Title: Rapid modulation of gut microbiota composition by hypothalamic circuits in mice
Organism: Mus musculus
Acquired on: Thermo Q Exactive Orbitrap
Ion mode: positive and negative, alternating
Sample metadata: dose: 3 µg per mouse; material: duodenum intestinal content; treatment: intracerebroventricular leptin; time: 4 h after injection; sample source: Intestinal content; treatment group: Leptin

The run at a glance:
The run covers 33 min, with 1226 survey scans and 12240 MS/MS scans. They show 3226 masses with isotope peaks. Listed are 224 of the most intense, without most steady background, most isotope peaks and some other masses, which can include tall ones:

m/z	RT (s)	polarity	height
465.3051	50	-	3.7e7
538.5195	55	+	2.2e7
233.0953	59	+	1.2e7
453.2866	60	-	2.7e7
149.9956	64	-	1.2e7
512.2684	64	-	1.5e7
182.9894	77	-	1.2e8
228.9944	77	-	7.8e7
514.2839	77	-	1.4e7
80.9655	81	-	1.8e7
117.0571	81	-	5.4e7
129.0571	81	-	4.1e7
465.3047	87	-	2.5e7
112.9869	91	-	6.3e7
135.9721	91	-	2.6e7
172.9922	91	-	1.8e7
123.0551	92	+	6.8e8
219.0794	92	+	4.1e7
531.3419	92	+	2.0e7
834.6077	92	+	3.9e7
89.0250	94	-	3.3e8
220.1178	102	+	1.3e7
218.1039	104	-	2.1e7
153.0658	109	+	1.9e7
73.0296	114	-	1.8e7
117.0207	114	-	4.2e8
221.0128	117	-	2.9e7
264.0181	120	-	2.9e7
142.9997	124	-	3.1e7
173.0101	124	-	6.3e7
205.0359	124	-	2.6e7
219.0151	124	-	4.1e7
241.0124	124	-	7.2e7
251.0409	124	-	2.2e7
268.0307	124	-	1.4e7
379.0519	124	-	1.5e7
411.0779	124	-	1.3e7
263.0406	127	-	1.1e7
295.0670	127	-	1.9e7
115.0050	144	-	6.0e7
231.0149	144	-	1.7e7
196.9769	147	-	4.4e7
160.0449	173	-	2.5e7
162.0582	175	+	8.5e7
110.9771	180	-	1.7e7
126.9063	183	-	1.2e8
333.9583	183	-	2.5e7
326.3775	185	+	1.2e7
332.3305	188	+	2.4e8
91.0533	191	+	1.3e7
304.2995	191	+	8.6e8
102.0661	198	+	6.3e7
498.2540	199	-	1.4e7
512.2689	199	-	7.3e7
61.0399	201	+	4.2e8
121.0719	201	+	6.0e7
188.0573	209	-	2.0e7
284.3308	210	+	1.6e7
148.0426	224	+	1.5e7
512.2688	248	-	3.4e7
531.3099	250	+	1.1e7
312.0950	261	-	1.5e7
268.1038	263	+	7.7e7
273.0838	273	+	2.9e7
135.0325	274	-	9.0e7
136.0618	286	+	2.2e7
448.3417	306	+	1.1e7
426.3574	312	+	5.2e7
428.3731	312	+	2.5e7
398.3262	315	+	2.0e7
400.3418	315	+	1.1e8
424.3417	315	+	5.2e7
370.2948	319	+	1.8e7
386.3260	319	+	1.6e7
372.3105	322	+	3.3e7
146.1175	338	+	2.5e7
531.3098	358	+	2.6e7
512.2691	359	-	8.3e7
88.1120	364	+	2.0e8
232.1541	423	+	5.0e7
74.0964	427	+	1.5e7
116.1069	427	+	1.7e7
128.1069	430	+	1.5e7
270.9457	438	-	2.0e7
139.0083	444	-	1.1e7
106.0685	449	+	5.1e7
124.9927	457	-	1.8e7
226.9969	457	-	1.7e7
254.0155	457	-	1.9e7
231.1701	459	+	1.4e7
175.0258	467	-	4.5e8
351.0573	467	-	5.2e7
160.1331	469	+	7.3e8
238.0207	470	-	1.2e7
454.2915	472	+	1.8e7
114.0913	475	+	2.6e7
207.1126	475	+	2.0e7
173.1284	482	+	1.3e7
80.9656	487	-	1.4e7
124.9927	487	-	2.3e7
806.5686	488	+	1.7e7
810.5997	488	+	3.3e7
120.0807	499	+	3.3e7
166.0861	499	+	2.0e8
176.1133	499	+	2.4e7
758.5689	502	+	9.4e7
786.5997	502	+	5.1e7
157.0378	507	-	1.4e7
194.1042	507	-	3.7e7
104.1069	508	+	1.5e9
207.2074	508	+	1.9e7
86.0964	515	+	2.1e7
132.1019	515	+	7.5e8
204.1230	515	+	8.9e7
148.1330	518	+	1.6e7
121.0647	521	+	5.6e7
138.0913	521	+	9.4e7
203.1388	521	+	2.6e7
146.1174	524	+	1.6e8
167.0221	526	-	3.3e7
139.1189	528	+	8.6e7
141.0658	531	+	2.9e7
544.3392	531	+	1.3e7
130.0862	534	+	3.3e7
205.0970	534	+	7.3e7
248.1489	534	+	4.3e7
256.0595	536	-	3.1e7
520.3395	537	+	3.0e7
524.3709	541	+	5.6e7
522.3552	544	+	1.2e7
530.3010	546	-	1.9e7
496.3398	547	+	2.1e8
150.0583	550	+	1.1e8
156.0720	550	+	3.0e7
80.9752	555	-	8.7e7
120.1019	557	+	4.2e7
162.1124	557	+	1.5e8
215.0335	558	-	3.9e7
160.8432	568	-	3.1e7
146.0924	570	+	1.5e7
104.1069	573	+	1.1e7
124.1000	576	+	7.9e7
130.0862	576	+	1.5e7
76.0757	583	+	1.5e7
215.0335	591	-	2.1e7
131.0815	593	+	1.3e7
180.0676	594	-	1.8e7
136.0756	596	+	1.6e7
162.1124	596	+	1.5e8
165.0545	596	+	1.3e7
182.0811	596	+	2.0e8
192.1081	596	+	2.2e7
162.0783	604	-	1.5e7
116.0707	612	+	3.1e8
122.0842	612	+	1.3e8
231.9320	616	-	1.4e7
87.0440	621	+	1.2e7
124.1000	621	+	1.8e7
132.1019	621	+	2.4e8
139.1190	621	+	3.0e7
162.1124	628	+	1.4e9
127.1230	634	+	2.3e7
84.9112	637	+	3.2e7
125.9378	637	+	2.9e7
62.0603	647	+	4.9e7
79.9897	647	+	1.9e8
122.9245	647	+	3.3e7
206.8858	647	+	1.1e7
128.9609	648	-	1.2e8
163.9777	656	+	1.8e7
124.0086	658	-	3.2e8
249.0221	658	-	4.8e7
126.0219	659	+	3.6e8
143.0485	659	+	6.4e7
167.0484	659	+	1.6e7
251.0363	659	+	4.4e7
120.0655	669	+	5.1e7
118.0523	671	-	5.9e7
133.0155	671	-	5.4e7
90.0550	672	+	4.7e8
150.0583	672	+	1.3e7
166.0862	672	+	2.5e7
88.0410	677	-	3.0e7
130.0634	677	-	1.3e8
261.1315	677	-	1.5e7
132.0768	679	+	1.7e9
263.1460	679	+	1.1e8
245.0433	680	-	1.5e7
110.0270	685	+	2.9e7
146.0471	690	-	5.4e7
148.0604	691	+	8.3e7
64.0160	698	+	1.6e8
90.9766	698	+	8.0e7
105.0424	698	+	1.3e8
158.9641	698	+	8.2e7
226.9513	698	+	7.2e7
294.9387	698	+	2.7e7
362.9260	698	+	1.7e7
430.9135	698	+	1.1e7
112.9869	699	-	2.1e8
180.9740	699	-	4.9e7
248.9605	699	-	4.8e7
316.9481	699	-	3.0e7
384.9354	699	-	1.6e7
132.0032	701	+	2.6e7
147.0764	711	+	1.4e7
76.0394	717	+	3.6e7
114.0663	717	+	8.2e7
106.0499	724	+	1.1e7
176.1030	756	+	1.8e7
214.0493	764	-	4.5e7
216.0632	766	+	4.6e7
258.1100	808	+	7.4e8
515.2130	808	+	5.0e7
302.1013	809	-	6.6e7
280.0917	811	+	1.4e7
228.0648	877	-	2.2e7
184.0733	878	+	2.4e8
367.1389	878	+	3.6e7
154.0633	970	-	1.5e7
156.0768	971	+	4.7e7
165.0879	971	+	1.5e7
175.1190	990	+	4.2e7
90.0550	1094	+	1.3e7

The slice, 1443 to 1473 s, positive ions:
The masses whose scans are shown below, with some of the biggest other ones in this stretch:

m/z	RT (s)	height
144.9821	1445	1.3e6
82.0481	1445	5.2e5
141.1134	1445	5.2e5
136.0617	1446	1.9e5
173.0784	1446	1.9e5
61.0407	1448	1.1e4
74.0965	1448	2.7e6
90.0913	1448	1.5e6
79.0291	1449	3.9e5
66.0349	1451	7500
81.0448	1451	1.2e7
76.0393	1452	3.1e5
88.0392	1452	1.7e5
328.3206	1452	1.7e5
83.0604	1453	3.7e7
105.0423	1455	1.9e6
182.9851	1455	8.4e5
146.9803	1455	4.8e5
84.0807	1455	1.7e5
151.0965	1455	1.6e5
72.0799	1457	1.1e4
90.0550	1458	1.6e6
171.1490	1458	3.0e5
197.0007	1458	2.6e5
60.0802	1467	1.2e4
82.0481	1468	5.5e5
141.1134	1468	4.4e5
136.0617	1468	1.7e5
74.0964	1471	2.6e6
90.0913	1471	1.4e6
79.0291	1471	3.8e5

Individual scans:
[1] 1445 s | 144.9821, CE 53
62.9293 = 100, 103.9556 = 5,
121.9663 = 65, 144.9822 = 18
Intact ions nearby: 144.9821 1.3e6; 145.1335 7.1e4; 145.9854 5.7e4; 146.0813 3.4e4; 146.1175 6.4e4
Reads as inorganic or metal-containing ion.

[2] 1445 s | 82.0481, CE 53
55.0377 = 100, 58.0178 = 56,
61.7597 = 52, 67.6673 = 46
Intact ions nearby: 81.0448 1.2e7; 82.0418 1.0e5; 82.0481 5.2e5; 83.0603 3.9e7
Ion formula C4H5N2+; adduct and structure open. The selected precursor is its M+1 isotope peak.

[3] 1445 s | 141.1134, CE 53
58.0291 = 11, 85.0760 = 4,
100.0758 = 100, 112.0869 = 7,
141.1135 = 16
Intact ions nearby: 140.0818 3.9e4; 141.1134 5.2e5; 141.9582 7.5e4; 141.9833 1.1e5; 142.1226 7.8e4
Ion formula probably C6H13N4+.

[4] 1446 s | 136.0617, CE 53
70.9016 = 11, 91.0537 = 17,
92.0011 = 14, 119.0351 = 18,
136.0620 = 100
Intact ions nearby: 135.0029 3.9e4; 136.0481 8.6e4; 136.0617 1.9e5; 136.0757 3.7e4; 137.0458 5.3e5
Ion formula C5H6N5+; adduct and structure open.

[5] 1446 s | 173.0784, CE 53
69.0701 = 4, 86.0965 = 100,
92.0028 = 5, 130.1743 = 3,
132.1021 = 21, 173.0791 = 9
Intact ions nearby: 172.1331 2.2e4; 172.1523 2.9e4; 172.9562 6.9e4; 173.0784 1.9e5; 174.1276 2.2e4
No confident match or formula.

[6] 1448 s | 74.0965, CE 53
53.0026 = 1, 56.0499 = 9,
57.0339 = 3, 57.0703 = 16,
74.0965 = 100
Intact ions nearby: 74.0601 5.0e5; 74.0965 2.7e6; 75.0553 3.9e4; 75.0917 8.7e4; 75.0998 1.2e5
Ion formula C4H12N+; adduct and structure open. Class: Organonitrogen compounds.
Annotated peaks:
  74.0965 = C4H12N+ precursor
  57.0703 = C4H9+ loss of NH3

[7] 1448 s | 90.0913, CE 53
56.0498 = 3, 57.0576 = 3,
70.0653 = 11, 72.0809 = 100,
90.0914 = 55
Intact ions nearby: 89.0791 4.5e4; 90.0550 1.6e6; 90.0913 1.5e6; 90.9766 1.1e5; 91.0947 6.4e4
[M+H]+ of C4H11NO, probably Dimethylethanolamine, CN(C)CCO. Class: Organonitrogen compounds. The spectrum may be mixed.
Annotated peaks:
  90.0914 = C4H12NO+ precursor
  72.0809 = C4H10N+ loss of H2O
Possible structures for C4H11NO [M+H]+ (probability):
  Dimethylethanolamine, CN(C)CCO (0.77)
  none of these (0.23)

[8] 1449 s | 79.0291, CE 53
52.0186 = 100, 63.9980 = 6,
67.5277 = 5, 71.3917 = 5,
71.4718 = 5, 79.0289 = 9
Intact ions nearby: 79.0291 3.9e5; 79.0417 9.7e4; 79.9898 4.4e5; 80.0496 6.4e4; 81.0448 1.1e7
Ion C4H3N2+, likely [M+H]+ of C4H2N2; structure open.
Annotated peaks:
  79.0289 = C4H3N2+ precursor
  52.0186 = C3H2N+ loss of HCN
Possible structures for C4H2N2 [M+H]+ (probability):
  fumaronitrile, N#CC=CC#N (0.37)
  none of these (0.63)

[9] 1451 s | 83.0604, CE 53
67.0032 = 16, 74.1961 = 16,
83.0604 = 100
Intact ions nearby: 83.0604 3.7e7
Ion formula C4H7N2+; adduct and structure open. A better scan would help confirm this.

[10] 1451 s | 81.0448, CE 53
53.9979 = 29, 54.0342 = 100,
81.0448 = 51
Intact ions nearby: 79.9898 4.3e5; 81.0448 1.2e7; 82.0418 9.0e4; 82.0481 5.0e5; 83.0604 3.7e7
Ion C4H5N2+, likely [M+H]+ of C4H4N2; structure open.
Annotated peaks:
  81.0448 = C4H5N2+ precursor
  54.0342 = C3H4N+ loss of HCN
Possible structures for C4H4N2 [M+H]+ (probability):
  Pyrimidine, c1cncnc1 (0.29)
  Pyridazine, c1ccnnc1 (0.07)
  Pyrazine, c1cnccn1 (0.07)
  none of these (0.57)

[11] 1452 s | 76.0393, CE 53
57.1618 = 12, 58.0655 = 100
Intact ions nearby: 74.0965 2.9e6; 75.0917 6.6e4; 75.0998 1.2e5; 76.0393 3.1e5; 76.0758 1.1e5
Ion formula C2H6NO2+; adduct and structure open. A better scan would help confirm this. Some main peaks are unassigned, so the spectrum may be mixed.

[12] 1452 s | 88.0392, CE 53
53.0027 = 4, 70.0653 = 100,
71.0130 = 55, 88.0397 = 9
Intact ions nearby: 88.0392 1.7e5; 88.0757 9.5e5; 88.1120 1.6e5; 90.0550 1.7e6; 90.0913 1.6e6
Ion formula C3H6NO2+; adduct and structure open. The spectrum may be mixed.

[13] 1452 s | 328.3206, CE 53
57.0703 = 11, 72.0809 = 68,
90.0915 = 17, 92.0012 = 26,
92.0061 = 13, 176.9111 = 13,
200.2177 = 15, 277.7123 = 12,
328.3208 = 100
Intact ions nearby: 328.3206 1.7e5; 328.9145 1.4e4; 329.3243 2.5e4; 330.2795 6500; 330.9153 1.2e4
Ion C20H42NO2+, likely [M+H]+ of C20H41NO2; structure open.
Annotated peaks:
  328.3208 = C20H42NO2+ precursor
  90.0915 = C4H12NO+
  72.0809 = C4H10N+
  57.0703 = C4H9+
Possible structures for C20H41NO2 [M+H]+ (probability):
  1-(dimethylamino)ethyl hexadecanoate, CCCCCCCCCCCCCCCC(=O)OC(C)N(C)C (0.12)
  2-(dimethylamino)ethyl hexadecanoate, CCCCCCCCCCCCCCCC(=O)OCCN(C)C (0.09)
  4-aminobutyl hexadecanoate, CCCCCCCCCCCCCCCC(=O)OCCCCN (0.06)
  (2-amino-2-methylpropyl) hexadecanoate, CCCCCCCCCCCCCCCC(=O)OCC(C)(C)N (0.06)
  none of these (0.67)

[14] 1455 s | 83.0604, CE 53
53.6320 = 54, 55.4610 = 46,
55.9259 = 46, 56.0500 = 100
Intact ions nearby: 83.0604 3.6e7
Ion formula C4H7N2+; adduct and structure open. A better scan would help confirm this. Some main peaks are unassigned, so the spectrum may be mixed.

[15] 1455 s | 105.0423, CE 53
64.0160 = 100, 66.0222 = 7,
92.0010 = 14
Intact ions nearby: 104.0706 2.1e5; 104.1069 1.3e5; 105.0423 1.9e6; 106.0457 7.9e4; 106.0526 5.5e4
Ion formula probably C4H6N2Na+.
Annotated peaks:
  64.0160 = C2H3NNa+ loss of C2H3N

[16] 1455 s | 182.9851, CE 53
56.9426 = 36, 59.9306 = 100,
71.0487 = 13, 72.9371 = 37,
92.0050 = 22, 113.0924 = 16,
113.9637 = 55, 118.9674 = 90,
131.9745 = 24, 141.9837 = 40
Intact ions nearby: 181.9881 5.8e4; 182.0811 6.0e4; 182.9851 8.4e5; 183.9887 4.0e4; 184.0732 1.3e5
Reads as inorganic or metal-containing ion.

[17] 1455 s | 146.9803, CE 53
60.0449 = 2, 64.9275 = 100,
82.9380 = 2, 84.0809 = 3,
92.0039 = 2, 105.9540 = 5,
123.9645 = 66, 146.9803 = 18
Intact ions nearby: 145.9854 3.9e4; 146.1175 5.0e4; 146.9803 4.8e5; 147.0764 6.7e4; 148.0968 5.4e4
Reads as inorganic or metal-containing ion.

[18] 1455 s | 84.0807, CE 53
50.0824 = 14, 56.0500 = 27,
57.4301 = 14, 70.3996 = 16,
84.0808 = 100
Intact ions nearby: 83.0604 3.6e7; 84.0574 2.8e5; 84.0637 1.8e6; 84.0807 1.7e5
Ion formula C5H10N+; adduct and structure open. A better scan would help confirm this. The spectrum may be mixed.

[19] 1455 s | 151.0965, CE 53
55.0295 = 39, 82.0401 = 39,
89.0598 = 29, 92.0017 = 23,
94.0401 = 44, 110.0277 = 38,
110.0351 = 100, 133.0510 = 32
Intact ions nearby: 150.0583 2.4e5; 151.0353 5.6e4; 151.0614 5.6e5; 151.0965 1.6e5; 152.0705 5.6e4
Ion C6H15O4+, likely [M+H]+ of C6H14O4; structure open. The spectrum may be mixed.

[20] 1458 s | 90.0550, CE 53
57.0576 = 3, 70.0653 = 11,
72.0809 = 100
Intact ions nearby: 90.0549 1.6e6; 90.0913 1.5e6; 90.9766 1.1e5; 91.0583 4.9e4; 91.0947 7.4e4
Ion formula C3H8NO2+; adduct and structure open. Some main peaks are unassigned, so the spectrum may be mixed.

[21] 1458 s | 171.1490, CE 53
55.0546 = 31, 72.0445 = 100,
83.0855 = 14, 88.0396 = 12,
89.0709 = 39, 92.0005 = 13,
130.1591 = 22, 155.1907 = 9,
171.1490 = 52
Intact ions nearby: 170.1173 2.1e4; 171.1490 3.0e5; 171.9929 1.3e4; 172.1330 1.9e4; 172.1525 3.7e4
Tentatively 3-Cyclohexyl-1,1-dimethylurea, CN(C)C(=O)NC1CCCCC1 (C9H18N2O, [M+H]+).
Annotated peaks:
  171.1490 = C9H19N2O+ precursor
  89.0709 = C3H9N2O+ loss of C6H10
  83.0855 = C6H11+ loss of C3H8N2O
  72.0445 = C3H6NO+ loss of C6H13N
  55.0546 = C4H7+ loss of C5H12N2O
Possible structures for C9H18N2O [M+H]+ (probability):
  3-Cyclohexyl-1,1-dimethylurea, CN(C)C(=O)NC1CCCCC1 (0.58)
  N,N,4,4,6-pentamethyl-5,6-dihydro-1,3-oxazin-2-amine, CC1CC(C)(C)N=C(N(C)C)O1 (0.10)
  none of these (0.32)

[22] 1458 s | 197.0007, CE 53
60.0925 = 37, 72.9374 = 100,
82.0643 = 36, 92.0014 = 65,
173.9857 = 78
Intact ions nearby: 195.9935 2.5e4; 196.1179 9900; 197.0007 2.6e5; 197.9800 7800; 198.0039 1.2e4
Reads as inorganic or metal-containing ion. A better scan would help confirm this.

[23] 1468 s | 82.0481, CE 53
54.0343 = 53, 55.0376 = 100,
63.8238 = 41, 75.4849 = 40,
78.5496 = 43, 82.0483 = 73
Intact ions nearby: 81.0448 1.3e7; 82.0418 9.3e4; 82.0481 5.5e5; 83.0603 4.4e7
Ion formula C4H5N2+; adduct and structure open. The selected precursor is its M+1 isotope peak.

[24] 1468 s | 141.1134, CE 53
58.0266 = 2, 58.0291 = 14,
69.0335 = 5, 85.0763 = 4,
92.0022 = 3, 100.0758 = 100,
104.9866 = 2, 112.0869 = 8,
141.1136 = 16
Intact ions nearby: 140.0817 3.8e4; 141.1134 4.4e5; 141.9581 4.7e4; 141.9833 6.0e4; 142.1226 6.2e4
Ion formula probably C6H13N4+. A better scan would help confirm this.

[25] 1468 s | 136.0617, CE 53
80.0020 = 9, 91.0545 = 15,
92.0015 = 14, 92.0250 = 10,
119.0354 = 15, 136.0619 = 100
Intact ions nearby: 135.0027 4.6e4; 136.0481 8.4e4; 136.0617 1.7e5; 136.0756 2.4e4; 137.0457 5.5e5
Ion formula C5H6N5+; adduct and structure open.

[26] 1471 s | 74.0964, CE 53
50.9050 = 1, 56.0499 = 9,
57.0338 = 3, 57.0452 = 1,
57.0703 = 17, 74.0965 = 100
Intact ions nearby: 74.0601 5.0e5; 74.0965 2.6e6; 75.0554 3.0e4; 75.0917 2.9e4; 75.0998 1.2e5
Ion formula C4H12N+; adduct and structure open. Class: Organonitrogen compounds.
Annotated peaks:
  74.0965 = C4H12N+ precursor
  57.0703 = C4H9+ loss of NH3

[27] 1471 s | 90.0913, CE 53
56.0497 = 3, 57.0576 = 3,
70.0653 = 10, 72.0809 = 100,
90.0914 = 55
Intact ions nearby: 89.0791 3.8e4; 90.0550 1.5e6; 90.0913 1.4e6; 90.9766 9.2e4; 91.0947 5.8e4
[M+H]+ of C4H11NO, probably Dimethylethanolamine, CN(C)CCO. Class: Organonitrogen compounds. The spectrum may be mixed.
Annotated peaks:
  90.0914 = C4H12NO+ precursor
  72.0809 = C4H10N+ loss of H2O
Possible structures for C4H11NO [M+H]+ (probability):
  Dimethylethanolamine, CN(C)CCO (0.77)
  none of these (0.23)

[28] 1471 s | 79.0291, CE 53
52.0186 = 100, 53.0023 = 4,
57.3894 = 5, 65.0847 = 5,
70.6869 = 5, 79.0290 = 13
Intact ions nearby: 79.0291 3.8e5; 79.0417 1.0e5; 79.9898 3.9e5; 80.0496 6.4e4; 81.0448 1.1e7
Ion C4H3N2+, likely [M+H]+ of C4H2N2; structure open.
Annotated peaks:
  79.0290 = C4H3N2+ precursor
  52.0186 = C3H2N+ loss of HCN
Possible structures for C4H2N2 [M+H]+ (probability):
  fumaronitrile, N#CC=CC#N (0.13)
  2,6-diazabicyclo[2.2.0]hexa-1(6),2,4-triene, c1nc2ncc1-2 (0.04)
  none of these (0.83)

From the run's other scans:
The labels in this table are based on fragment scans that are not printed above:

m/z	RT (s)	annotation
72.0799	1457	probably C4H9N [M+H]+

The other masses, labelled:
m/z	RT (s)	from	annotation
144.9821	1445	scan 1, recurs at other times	probably an inorganic or metal-containing ion (perhaps background, or a peak's tail)
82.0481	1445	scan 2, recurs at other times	perhaps an isotope peak of C4H5N2+ (perhaps background, or a peak's tail)
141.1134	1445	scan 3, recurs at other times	tentatively C6H13N4+ (perhaps background, or a peak's tail)
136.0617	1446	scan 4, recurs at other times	probably C5H6N5+ (perhaps background, or a peak's tail)
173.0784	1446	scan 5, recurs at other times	unknown (perhaps background, or a peak's tail)
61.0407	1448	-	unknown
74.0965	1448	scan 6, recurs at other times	C4H12N+ (perhaps background, or a peak's tail)
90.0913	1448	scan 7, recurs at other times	likely Dimethylethanolamine, C4H11NO [M+H]+ (the spectrum may be mixed) (perhaps background, or a peak's tail)
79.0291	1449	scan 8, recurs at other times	probably C4H2N2 [M+H]+ (perhaps background, or a peak's tail)
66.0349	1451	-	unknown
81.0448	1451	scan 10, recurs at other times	probably C4H4N2 [M+H]+ (perhaps background, or a peak's tail)
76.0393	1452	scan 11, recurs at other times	probably C2H6NO2+ (the spectrum may be mixed) (perhaps background, or a peak's tail)
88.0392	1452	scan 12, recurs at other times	probably C3H6NO2+ (the spectrum may be mixed) (perhaps background, or a peak's tail)
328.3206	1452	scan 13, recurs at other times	probably C20H41NO2 [M+H]+ (perhaps background, or a peak's tail)
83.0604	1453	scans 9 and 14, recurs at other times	probably C4H7N2+ (perhaps background, or a peak's tail)
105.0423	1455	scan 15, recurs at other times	tentatively C4H6N2Na+ (perhaps background, or a peak's tail)
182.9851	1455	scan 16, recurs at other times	probably an inorganic or metal-containing ion (perhaps background, or a peak's tail)
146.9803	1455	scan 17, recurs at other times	probably an inorganic or metal-containing ion (perhaps background, or a peak's tail)
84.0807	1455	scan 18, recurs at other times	probably C5H10N+ (the spectrum may be mixed) (perhaps background, or a peak's tail)
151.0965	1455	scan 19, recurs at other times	probably C6H14O4 [M+H]+ (the spectrum may be mixed) (perhaps background, or a peak's tail)
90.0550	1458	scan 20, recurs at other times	probably C3H8NO2+ (the spectrum may be mixed) (perhaps background, or a peak's tail)
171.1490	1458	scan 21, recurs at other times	tentatively 3-Cyclohexyl-1,1-dimethylurea, C9H18N2O [M+H]+ (perhaps background, or a peak's tail)
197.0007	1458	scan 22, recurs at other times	probably an inorganic or metal-containing ion (perhaps background, or a peak's tail)
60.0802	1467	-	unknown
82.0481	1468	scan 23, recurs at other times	perhaps an isotope peak of C4H5N2+ (perhaps background, or a peak's tail)
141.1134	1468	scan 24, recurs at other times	tentatively C6H13N4+ (perhaps background, or a peak's tail)
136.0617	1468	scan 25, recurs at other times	probably C5H6N5+ (perhaps background, or a peak's tail)
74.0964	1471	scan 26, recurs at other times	C4H12N+ (perhaps background, or a peak's tail)
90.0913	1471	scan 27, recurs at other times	likely Dimethylethanolamine, C4H11NO [M+H]+ (the spectrum may be mixed) (perhaps background, or a peak's tail)
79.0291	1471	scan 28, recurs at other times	probably C4H2N2 [M+H]+ (perhaps background, or a peak's tail)